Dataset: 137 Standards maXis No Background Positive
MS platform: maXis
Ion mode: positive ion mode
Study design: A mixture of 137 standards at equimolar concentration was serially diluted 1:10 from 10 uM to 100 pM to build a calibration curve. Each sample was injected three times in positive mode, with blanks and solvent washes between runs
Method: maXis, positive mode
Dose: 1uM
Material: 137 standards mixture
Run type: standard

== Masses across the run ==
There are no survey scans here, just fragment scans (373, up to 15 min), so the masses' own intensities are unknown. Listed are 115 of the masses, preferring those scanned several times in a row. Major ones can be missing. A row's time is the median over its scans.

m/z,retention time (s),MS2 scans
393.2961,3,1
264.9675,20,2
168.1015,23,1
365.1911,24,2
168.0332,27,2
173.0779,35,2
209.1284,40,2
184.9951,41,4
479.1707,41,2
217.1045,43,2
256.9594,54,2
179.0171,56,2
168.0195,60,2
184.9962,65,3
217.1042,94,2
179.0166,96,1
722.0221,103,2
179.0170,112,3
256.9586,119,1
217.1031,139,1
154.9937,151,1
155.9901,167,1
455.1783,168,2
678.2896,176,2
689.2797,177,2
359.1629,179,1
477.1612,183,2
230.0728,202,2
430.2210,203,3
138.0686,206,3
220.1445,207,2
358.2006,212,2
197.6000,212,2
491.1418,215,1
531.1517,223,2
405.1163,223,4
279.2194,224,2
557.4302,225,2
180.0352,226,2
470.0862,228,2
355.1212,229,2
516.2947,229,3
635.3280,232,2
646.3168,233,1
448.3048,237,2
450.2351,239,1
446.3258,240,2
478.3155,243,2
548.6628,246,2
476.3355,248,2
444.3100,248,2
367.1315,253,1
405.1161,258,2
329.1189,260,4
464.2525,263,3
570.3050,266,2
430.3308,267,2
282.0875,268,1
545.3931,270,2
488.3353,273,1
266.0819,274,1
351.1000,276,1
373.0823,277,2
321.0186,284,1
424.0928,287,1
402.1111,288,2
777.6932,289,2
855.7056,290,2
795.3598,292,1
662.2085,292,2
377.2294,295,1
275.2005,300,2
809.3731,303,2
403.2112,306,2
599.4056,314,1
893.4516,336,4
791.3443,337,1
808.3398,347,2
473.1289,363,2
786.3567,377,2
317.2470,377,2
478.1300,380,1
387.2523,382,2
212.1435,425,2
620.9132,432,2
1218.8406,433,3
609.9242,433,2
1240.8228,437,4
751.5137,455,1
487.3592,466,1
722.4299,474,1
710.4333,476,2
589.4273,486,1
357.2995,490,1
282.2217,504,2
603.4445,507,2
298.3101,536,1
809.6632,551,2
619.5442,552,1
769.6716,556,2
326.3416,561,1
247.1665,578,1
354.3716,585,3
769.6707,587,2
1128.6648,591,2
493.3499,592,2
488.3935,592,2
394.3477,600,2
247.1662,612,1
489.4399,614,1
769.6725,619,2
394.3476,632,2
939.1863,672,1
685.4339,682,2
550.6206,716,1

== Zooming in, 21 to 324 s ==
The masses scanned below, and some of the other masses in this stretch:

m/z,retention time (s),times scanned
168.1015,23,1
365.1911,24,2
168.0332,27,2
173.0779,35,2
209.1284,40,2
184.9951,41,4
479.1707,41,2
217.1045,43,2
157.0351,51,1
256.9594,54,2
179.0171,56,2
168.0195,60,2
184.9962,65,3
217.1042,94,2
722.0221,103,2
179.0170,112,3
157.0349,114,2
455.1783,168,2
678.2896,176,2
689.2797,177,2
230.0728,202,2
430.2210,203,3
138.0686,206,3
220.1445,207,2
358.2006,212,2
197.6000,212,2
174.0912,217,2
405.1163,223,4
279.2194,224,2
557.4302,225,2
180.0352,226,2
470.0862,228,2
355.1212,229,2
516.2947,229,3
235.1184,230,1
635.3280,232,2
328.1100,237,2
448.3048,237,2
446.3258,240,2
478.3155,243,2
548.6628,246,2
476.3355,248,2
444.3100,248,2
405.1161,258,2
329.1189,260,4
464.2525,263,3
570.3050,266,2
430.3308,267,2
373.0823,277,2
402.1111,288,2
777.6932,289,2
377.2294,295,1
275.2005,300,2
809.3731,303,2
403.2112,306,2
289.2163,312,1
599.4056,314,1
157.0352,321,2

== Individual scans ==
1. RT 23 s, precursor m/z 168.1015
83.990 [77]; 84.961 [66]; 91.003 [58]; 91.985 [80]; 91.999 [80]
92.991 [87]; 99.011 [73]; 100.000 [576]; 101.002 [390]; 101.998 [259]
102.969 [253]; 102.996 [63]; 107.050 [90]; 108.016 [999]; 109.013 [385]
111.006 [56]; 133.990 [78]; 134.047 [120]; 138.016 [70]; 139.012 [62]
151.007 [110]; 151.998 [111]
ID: Ion formula probably C9H14NO2+. Some main peaks are unassigned, so the spectrum may be mixed.

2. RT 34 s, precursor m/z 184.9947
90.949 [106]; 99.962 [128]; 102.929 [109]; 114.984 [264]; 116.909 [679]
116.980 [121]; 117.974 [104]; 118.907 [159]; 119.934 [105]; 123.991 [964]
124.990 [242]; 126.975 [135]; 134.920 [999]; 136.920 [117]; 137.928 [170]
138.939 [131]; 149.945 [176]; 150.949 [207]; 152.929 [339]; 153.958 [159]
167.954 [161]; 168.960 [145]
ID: Reads as inorganic or metal-containing ion.

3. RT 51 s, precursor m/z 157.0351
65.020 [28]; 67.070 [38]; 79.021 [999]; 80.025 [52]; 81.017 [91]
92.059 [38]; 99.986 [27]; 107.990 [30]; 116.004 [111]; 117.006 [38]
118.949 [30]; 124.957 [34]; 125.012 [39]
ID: Ion formula probably C4H13O2S2+. This spectrum alone may not be enough to confirm it.
Peak formulas, by exact mass: 79.021 C2H7OS+ (loss of C2H6OS)

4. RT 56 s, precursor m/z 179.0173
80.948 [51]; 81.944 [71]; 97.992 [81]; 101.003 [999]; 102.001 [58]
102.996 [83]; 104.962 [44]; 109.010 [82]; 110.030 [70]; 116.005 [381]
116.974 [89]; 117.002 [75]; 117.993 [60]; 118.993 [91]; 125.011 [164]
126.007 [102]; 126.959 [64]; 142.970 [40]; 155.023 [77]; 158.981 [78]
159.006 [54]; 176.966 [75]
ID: Ion formula C4H12NaO2S2+; adduct and structure open. This ion alone may not settle the call.
Peak formulas, by exact mass: 101.003 C2H6NaOS+ (loss of C2H6OS)

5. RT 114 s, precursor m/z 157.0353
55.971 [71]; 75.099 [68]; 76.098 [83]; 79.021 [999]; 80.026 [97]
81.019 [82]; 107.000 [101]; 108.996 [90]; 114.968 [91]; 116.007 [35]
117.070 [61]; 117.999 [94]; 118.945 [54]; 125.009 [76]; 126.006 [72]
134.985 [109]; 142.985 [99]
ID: Ion formula C4H13O2S2+; adduct and structure open. This scan alone may not settle the call.
Peak formulas, by exact mass: 79.021 C2H7OS+ (loss of C2H6OS) | 125.009 C3H9OS2+ (loss of CH4O)

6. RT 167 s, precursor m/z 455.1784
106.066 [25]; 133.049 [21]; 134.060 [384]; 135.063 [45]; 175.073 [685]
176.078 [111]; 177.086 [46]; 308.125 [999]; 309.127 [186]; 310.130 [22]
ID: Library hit: Methotrexate; C20H22N8O5; [M+H]+; CN(Cc1cnc2nc(N)nc(N)c2n1)c1ccc(C(=O)NC(CCC(=O)O)C(=O)O)cc1.
Peak formulas, by exact mass: 133.049 C5H9O4+ (*C(CCC(=O)O)C(=O)O) | 134.060 C8H8NO+ | 175.073 C7H7N6+ (*Cc1cnc2nc(N)nc(N)c2n1) | 177.086 C6H13N2O4+

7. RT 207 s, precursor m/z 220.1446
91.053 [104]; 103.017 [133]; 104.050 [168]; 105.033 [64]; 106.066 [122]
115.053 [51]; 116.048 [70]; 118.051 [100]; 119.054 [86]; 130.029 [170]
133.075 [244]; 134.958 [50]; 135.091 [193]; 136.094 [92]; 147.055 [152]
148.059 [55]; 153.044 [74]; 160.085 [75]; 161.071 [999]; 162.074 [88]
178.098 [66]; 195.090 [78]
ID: Ion C12H18N3O+, likely [M+H]+ of C12H17N3O; structure open. Class: Benzene and substituted derivatives.
Structure candidates for C12H17N3O [M+H]+, most likely first: 4-[(methylhydrazinylidene)methyl]-N-propan-2-ylbenzamide, CNN=Cc1ccc(C(=O)NC(C)C)cc1, p=0.49 | none of these, p=0.51
Peak formulas, by exact mass: 104.050 C7H6N+ (loss of C5H12N2O) | 105.033 C7H5O+ (loss of C5H13N3) | 106.066 C7H8N+ (loss of C5H10N2O) | 115.053 C9H7+ (loss of C3H11N3O) | 116.048 C8H6N+ (loss of C4H12N2O) | 133.075 C8H9N2+ (loss of C4H9NO) | 135.091 C8H11N2+ (loss of C4H7NO) | 147.055 C8H7N2O+ (loss of C4H11N) | 161.071 C9H9N2O+ (loss of C3H9N) | 178.098 C9H12N3O+ (loss of C3H6)

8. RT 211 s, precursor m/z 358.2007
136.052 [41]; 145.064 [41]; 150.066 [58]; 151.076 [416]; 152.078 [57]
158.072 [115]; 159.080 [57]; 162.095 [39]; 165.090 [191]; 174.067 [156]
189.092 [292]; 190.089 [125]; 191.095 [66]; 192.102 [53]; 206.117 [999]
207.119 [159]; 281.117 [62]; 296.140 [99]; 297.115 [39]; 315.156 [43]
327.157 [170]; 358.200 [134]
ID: C21H27NO4, seen as [M+H]+. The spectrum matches Laudanosine, COc1ccc(CC2c3cc(OC)c(OC)cc3CCN2C)cc1OC (MSI level 2).
Peak formulas, by exact mass: 151.076 C9H11O2+ (*Cc1ccc(OC)c(OC)c1) | 158.072 C11H10O+• | 159.080 C11H11O+ (loss of C10H17NO3) | 165.090 C10H13O2+ (loss of C11H15NO2) | 174.067 C11H10O2+• | 189.092 C12H13O2+ (loss of C9H15NO2) | 192.102 C11H14NO2+ (loss of C10H14O2) | 206.117 C12H16NO2+ (*C1c2cc(OC)c(OC)cc2CCN1C) | 281.117 C18H17O3+ | 327.157 C20H23O4+ (loss of CH5N) | 358.200 C21H28NO4+ precursor

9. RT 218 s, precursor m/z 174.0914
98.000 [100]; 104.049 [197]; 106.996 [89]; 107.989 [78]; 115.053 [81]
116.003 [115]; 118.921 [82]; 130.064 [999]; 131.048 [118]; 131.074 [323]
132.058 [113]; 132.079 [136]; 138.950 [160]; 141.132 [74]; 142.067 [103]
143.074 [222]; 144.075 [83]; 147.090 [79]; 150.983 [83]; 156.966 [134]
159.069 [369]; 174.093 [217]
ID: Ion formula C11H12NO+; adduct and structure open. May be an in-source fragment.
Peak formulas, by exact mass: 104.049 C7H6N+ (loss of C4H6O) | 115.053 C9H7+ (loss of C2H5NO) | 130.064 C9H8N+ (loss of C2H4O) | 131.074 C9H9N+• | 132.058 C9H8O+• | 143.074 C10H9N+• | 174.093 C11H12NO+ precursor

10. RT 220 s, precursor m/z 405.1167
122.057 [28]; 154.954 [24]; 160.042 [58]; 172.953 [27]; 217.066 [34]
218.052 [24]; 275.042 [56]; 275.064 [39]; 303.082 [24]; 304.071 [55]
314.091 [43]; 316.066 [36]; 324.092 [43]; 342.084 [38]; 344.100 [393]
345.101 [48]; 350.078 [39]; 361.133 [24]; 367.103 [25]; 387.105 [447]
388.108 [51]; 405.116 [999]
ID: [M+H]+ of C19H15F3N4O3: Tosufloxacin, NC1CCN(c2nc3c(cc2F)c(=O)c(C(=O)O)cn3-c2ccc(F)cc2F)C1, or an isomer much like it.
Structure candidates for C19H15F3N4O3 [M+H]+, most likely first: Tosufloxacin, NC1CCN(c2nc3c(cc2F)c(=O)c(C(=O)O)cn3-c2ccc(F)cc2F)C1, p=0.47 | none of these, p=0.53
Peak formulas, by exact mass: 160.042 C9H5FN2+• | 303.082 C17H13F2O3+ (loss of C2H3FN4) | 304.071 C17H11F3O2+• | 316.066 C19H8F2N3+ | 342.084 C18H11F3N3O+ (loss of CH5NO2) | 344.100 C18H13F3N3O+ (loss of CH3NO2) | 387.105 C19H14F3N4O2+ (loss of H2O) | 405.116 C19H16F3N4O3+ precursor

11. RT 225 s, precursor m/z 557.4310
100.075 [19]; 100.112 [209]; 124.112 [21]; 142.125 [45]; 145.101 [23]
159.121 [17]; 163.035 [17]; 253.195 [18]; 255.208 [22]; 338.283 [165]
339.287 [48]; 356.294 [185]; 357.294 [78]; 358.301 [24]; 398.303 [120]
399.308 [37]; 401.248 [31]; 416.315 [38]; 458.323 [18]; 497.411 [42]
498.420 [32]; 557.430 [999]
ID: Level 3: C34H57N2O4 | [M]+ | Vecuronium or isomer | C12(C)CC(N3CCCCC3)C(OC(C)=O)CC1CCC1C2CCC2(C)C1CC([N+]1(C)CCCCC1)C2OC(C)=O.
Peak formulas, by exact mass: 100.112 C6H14N+ | 124.112 C8H14N+ | 145.101 C11H13+ | 253.195 C19H25+ | 255.208 C14H27N2O2+ | 338.283 C24H36N+ | 356.294 C24H38NO+ | 398.303 C26H40NO2+ (loss of C8H17NO2) | 416.315 C26H42NO3+ (loss of C8H15NO) | 458.323 C28H44NO4+ (loss of C6H13N) | 497.411 C32H53N2O2+ (loss of C2H4O2) | 557.430 C34H57N2O4+ precursor

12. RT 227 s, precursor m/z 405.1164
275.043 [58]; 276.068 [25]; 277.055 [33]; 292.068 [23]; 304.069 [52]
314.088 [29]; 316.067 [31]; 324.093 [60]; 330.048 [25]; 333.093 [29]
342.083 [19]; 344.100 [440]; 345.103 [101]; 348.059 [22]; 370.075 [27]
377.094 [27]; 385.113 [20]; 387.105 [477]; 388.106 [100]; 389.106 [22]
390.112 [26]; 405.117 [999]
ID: C19H15F3N4O3, [M+H]+: Tosufloxacin or an isomer (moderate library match). NC1CCN(c2nc3c(cc2F)c(=O)c(C(=O)O)cn3-c2ccc(F)cc2F)C1.
Peak formulas, by exact mass: 275.043 C14H6F3N2O+ (loss of C5H10N2O2) | 314.088 C17H11F3N3+ (loss of C2H5NO3) | 316.067 C19H8F2N3+ | 330.048 C16H7F3N3O2+ (loss of C3H9NO) | 342.083 C18H11F3N3O+ (loss of CH5NO2) | 344.100 C18H13F3N3O+ (loss of CH3NO2) | 348.059 C16H9F3N3O3+ (loss of C3H7N) | 387.105 C19H14F3N4O2+ (loss of H2O) | 405.117 C19H16F3N4O3+ precursor

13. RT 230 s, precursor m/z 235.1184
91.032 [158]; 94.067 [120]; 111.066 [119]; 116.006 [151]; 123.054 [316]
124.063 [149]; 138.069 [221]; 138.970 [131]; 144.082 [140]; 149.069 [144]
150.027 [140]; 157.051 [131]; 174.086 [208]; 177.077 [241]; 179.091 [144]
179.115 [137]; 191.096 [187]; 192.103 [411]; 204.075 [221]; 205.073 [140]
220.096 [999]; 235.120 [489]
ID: Ion formula C11H15N4O2+; adduct and structure open. This scan alone may not settle the call.

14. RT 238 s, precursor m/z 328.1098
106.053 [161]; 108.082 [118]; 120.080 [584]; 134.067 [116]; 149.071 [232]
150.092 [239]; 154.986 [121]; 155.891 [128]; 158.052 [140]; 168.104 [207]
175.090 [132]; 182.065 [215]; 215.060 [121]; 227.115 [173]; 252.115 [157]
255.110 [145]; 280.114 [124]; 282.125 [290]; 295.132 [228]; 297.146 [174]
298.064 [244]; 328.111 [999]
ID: Fragments with one fitting formula: 150.092 C9H12NO+. No confident formula. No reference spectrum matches.

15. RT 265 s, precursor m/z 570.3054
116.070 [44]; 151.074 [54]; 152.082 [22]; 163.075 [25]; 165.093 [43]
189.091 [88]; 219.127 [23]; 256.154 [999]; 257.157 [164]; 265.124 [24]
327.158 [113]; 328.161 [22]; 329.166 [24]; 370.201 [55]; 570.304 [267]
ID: Ion formula C32H44NO8+; adduct and structure open.
Peak formulas, by exact mass: 116.070 C5H10NO2+ | 151.074 C9H11O2+ | 189.091 C12H13O2+ | 256.154 C13H22NO4+ | 327.158 C20H23O4+ | 370.201 C22H28NO4+ | 570.304 C32H44NO8+ precursor

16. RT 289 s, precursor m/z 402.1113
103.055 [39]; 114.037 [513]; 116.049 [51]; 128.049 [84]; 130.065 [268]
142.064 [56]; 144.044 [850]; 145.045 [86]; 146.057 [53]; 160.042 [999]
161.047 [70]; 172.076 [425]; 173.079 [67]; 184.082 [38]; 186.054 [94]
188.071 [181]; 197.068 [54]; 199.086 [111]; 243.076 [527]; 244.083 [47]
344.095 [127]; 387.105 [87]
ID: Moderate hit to oxacillin, Cc1onc(-c2ccccc2)c1C(=O)NC1C(=O)N2C1SC(C)(C)C2C(=O)O; C19H19N3O5S as [M+H]+. The formula is firmer than the structure.
Peak formulas, by exact mass: 114.037 C5H8NS+ | 116.049 C8H6N+ | 128.049 C9H6N+ | 130.065 C9H8N+ | 144.044 C9H6NO+ | 160.042 C6H10NO2S+ | 172.076 C11H10NO+ | 188.071 C11H10NO2+ | 199.086 C12H11N2O+ | 243.076 C13H11N2O3+ (loss of C6H9NO2S)

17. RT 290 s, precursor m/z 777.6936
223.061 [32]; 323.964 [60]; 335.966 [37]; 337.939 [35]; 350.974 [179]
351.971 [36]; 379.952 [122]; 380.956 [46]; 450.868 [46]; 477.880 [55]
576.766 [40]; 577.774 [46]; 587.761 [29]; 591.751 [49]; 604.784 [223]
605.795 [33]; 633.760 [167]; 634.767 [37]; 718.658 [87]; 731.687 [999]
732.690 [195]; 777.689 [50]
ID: Ion formula C47H94NaO6+; adduct and structure open. Class: Carboxylic acids and derivatives.
Peak formulas, by exact mass: 731.687 C46H92NaO4+ (loss of CH2O2) | 777.689 C47H94NaO6+ precursor

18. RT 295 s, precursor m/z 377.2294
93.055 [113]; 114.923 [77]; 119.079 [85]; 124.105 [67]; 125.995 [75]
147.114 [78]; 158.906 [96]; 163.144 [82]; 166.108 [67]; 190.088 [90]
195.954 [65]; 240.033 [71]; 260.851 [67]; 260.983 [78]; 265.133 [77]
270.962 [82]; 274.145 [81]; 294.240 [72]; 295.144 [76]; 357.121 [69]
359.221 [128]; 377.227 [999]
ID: Ion formula probably C20H34NaO5+.

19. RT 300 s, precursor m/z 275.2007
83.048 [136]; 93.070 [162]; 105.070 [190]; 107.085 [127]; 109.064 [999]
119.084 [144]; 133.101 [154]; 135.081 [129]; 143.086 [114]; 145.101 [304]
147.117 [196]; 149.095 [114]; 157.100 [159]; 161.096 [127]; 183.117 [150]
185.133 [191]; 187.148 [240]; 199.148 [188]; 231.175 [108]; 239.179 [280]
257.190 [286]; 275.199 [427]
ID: Ion formula C18H27O2+; adduct and structure open.
Peak formulas, by exact mass: 83.048 C5H7O+ (loss of C13H20O) | 93.070 C7H9+ (loss of C11H18O2) | 105.070 C8H9+ (loss of C10H18O2) | 107.085 C8H11+ (loss of C10H16O2) | 109.064 C7H9O+ (loss of C11H18O) | 119.084 C9H11+ (loss of C9H16O2) | 133.101 C10H13+ (loss of C8H14O2) | 135.081 C9H11O+ (loss of C9H16O) | 143.086 C11H11+ (loss of C7H16O2) | 145.101 C11H13+ (loss of C7H14O2) | 147.117 C11H15+ (loss of C7H12O2) | 149.095 C10H13O+ (loss of C8H14O) | 157.100 C12H13+ (loss of C6H14O2) | 161.096 C11H13O+ (loss of C7H14O) | 185.133 C14H17+ (loss of C4H10O2) | 187.148 C14H19+ (loss of C4H8O2) | 199.148 C15H19+ (loss of C3H8O2) | 231.175 C16H23O+ (loss of C2H4O) | 239.179 C18H23+ (loss of 2 H2O) | 257.190 C18H25O+ (loss of H2O) | 275.199 C18H27O2+ precursor

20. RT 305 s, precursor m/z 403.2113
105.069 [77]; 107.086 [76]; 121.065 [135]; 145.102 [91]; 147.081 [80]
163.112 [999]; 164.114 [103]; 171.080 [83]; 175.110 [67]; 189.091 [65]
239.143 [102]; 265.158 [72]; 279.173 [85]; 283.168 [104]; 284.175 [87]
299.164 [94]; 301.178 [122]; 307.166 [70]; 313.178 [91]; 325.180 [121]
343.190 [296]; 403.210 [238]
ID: C23H30O6, [M+H]+: Cortisone acetate or an isomer (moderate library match). C12CCC(O)(C(=O)COC(C)=O)C1(C)CC(=O)C1C2CC=C2CC(=O)CCC21C.
Peak formulas, by exact mass: 105.069 C8H9+ | 107.086 C8H11+ | 121.065 C8H9O+ | 145.102 C11H13+ | 147.081 C10H11O+ | 163.112 C11H15O+ | 189.091 C12H13O2+ | 239.143 C17H19O+ (loss of C6H12O5) | 265.158 C19H21O+ (loss of C4H10O5) | 279.173 C20H23O+ (loss of C3H8O5) | 283.168 C19H23O2+ (loss of C4H8O4) | 299.164 C19H23O3+ (loss of C4H8O3) | 301.178 C19H25O3+ (loss of C4H6O3) | 313.178 C20H25O3+ (loss of C3H6O3) | 325.180 C21H25O3+ (loss of C2H6O3) | 343.190 C21H27O4+ (loss of C2H4O2) | 403.210 C23H31O6+ precursor

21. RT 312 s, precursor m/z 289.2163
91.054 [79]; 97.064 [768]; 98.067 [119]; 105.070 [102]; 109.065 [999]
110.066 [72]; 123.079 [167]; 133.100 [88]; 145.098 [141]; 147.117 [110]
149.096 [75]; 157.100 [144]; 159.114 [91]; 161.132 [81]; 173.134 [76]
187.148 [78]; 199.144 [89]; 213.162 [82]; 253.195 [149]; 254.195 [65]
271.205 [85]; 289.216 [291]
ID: [M+H]+ of C19H28O2; best candidate, uncertain: Testosterone, CC12CCC(=O)C=C1CCC1C2CCC2(C)C(O)CCC12.
Structure candidates for C19H28O2 [M+H]+, most likely first: Testosterone, CC12CCC(=O)C=C1CCC1C2CCC2(C)C(O)CCC12, p=0.61 | CC1CC2C(CCC3=CC(=O)CCC32C)C2CCC(O)C12, p=0.04 | none of these, p=0.35
Peak formulas, by exact mass: 91.054 C7H7+ (loss of C12H22O2) | 97.064 C6H9O+ (loss of C13H20O) | 105.070 C8H9+ (loss of C11H20O2) | 109.065 C7H9O+ (loss of C12H20O) | 133.100 C10H13+ (loss of C9H16O2) | 147.117 C11H15+ (loss of C8H14O2) | 149.096 C10H13O+ (loss of C9H16O) | 157.100 C12H13+ (loss of C7H16O2) | 161.132 C12H17+ (loss of C7H12O2) | 187.148 C14H19+ (loss of C5H10O2) | 213.162 C16H21+ (loss of C3H8O2) | 253.195 C19H25+ (loss of 2 H2O) | 271.205 C19H27O+ (loss of H2O) | 289.216 C19H29O2+ precursor

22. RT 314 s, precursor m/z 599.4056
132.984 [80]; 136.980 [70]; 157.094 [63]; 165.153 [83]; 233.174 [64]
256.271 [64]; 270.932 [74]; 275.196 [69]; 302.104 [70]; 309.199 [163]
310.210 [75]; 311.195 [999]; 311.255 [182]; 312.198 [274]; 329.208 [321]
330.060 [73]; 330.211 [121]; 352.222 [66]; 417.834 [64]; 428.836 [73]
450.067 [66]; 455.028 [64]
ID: Comes out with scan 21, and the two masses fit one molecule, C19H28O2, as [M+H]+ there and [2M+Na]+ here. So this ion is probably C38H56NaO4+.

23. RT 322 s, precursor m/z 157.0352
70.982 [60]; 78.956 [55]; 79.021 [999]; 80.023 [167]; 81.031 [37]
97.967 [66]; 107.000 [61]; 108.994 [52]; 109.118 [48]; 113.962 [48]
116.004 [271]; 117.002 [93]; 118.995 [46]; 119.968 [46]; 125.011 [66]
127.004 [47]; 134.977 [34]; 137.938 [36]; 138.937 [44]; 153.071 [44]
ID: Ion formula probably C4H13O2S2+. This spectrum alone may not be enough to confirm it.
Peak formulas, by exact mass: 79.021 C2H7OS+ (loss of C2H6OS)

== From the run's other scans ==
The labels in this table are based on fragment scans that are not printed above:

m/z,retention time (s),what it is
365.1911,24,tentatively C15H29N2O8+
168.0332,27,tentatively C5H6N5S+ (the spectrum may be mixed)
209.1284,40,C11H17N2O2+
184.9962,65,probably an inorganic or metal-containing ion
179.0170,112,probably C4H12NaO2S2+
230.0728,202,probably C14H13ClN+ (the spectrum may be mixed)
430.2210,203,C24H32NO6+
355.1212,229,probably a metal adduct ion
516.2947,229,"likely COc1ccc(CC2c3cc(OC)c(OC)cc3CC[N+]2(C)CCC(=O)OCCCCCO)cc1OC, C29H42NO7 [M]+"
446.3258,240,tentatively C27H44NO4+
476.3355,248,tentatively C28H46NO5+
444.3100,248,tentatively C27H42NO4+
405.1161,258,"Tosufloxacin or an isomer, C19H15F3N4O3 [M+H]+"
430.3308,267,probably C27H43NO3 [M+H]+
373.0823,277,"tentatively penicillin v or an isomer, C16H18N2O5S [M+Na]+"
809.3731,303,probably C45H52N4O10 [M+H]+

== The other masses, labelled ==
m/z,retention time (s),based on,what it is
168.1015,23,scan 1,tentatively C9H14NO2+ (the spectrum may be mixed)
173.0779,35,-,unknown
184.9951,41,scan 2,probably an inorganic or metal-containing ion
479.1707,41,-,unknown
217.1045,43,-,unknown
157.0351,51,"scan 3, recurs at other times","tentatively C4H13O2S2+ (perhaps background, or a peak's tail)"
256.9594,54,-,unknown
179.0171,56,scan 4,probably C4H12NaO2S2+
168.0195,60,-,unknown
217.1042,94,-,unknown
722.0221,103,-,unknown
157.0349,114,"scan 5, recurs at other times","probably C4H13O2S2+ (perhaps background, or a peak's tail)"
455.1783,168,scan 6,"putatively Methotrexate, C20H22N8O5 [M+H]+"
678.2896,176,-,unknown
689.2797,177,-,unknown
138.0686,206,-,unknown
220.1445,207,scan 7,probably C12H17N3O [M+H]+
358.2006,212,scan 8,"putatively Laudanosine, C21H27NO4 [M+H]+"
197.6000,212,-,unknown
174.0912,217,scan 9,C11H12NO+
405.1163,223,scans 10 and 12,"Tosufloxacin or an isomer, C19H15F3N4O3 [M+H]+"
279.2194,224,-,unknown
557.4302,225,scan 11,"tentatively Vecuronium or an isomer, C34H57N2O4 [M]+"
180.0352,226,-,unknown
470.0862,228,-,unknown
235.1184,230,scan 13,probably C11H15N4O2+
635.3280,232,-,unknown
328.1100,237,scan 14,unknown
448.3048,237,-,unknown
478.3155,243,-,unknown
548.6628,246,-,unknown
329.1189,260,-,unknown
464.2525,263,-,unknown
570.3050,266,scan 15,C32H44NO8+
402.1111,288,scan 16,"tentatively oxacillin or an isomer, C19H19N3O5S [M+H]+"
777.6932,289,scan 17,C47H94NaO6+
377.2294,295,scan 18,tentatively C20H34NaO5+
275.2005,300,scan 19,C18H27O2+
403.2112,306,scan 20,"tentatively Cortisone acetate or an isomer, C23H30O6 [M+H]+"
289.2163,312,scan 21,"tentatively Testosterone, C19H28O2 [M+H]+"
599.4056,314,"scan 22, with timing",probably [2M+Na]+ of the molecule that gives 289.2163 (tentatively Testosterone)
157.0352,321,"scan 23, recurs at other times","tentatively C4H13O2S2+ (perhaps background, or a peak's tail)"

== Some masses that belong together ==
- At 312 s, 2 masses probably come from one molecule, tentatively Testosterone (C19H28O2): 289.2163 [M+H]+ and 599.4056 [2M+Na]+.